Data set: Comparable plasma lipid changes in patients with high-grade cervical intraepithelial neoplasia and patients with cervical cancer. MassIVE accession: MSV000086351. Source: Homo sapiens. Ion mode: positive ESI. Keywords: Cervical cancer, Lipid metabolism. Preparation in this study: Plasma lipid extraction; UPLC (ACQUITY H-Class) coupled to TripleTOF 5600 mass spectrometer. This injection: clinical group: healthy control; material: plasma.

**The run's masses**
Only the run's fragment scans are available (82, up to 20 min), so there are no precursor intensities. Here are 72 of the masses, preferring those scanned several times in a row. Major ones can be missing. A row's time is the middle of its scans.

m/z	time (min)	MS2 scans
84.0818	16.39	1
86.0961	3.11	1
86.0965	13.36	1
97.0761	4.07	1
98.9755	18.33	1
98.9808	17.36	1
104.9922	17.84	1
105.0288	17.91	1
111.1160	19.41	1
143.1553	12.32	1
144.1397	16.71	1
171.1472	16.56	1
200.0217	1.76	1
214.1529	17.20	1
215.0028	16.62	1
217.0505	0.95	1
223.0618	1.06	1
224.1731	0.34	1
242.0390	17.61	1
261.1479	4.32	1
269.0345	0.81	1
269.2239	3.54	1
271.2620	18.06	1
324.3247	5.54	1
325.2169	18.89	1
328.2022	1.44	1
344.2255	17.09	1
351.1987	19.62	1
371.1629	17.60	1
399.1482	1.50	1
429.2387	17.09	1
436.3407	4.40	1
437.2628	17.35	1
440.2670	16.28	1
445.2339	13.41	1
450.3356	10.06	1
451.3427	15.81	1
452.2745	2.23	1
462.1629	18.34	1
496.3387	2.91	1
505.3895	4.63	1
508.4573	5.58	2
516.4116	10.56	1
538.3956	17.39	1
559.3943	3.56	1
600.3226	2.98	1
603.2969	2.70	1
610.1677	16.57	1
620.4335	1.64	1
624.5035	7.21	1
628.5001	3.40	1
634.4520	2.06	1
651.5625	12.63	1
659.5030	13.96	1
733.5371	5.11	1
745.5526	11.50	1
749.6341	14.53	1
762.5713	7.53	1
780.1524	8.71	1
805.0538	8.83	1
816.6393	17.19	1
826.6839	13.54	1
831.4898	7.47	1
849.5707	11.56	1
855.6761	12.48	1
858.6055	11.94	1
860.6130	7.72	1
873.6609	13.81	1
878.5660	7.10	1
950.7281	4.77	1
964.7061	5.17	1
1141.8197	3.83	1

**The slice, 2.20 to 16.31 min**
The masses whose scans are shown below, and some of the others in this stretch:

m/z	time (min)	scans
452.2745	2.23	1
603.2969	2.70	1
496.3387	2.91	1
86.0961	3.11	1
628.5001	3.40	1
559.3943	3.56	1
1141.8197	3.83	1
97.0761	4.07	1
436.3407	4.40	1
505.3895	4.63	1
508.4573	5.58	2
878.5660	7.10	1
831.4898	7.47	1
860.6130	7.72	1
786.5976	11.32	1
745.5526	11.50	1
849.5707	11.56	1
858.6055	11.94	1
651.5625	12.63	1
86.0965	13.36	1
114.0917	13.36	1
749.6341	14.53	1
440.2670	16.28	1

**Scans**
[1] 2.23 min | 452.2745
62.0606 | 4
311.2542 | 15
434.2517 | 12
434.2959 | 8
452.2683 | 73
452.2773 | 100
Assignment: Likely the lipid LPE 16:1 (C21H42NO7P, [M+H]+).

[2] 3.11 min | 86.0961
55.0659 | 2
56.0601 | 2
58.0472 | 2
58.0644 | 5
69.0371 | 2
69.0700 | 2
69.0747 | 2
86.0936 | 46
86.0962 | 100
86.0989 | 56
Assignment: Ion formula probably C5H12N+.

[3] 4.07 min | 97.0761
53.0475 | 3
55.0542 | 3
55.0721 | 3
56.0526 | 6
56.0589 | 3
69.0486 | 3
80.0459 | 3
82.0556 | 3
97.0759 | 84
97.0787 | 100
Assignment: Ion formula probably C5H9N2+.

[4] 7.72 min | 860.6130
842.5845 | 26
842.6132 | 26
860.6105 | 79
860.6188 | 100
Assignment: Ion formula probably C46H86NO13+. This scan alone may not settle the call.

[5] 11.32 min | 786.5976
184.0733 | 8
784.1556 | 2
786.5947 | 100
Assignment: Ion formula probably C44H85NO8P+. (p = 0.76).
Fragment ions:
- 786.5947: precursor
- 184.0733: C5H15NO4P+

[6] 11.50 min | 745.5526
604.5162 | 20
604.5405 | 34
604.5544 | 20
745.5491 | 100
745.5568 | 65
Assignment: A weak lead: PC 32:3, C40H74NO8P, [M+NH4]+. This scan alone may not settle the call. (p = 0.65).
Fragment ions:
- 745.5568: precursor
- 745.5491: precursor
- 604.5405: C35H75NO4P+

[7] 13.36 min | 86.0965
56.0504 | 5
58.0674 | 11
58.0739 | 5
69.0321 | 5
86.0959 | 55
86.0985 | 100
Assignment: Ion formula probably C5H12N+. May be an in-source fragment.

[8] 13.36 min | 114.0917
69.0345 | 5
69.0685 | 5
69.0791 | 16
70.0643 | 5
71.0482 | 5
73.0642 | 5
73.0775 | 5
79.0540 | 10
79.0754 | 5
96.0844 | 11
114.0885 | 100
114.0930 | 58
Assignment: The ion is C6H12NO+.

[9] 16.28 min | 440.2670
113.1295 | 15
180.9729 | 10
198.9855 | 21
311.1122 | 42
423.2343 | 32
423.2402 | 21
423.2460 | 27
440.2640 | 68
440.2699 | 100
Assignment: Ion formula probably C20H42NO7S+.

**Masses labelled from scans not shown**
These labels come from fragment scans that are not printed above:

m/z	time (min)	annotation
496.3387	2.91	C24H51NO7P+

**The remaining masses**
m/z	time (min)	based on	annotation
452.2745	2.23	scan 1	likely LPE 16:1, C21H42NO7P [M+H]+
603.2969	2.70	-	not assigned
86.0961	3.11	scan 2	tentatively C5H12N+
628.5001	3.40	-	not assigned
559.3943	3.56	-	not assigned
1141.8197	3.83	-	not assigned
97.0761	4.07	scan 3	tentatively C5H9N2+
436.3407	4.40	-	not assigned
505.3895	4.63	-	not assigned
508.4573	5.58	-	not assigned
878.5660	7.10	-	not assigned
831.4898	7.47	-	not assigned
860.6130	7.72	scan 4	tentatively C46H86NO13+
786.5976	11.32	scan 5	tentatively C44H85NO8P+
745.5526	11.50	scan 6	tentatively PC 32:3, C40H74NO8P [M+NH4]+
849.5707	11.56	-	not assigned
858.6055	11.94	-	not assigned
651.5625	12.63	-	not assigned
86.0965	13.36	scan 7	tentatively C5H12N+
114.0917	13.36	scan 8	probably C6H12NO+
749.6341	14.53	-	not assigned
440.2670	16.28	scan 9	tentatively C20H42NO7S+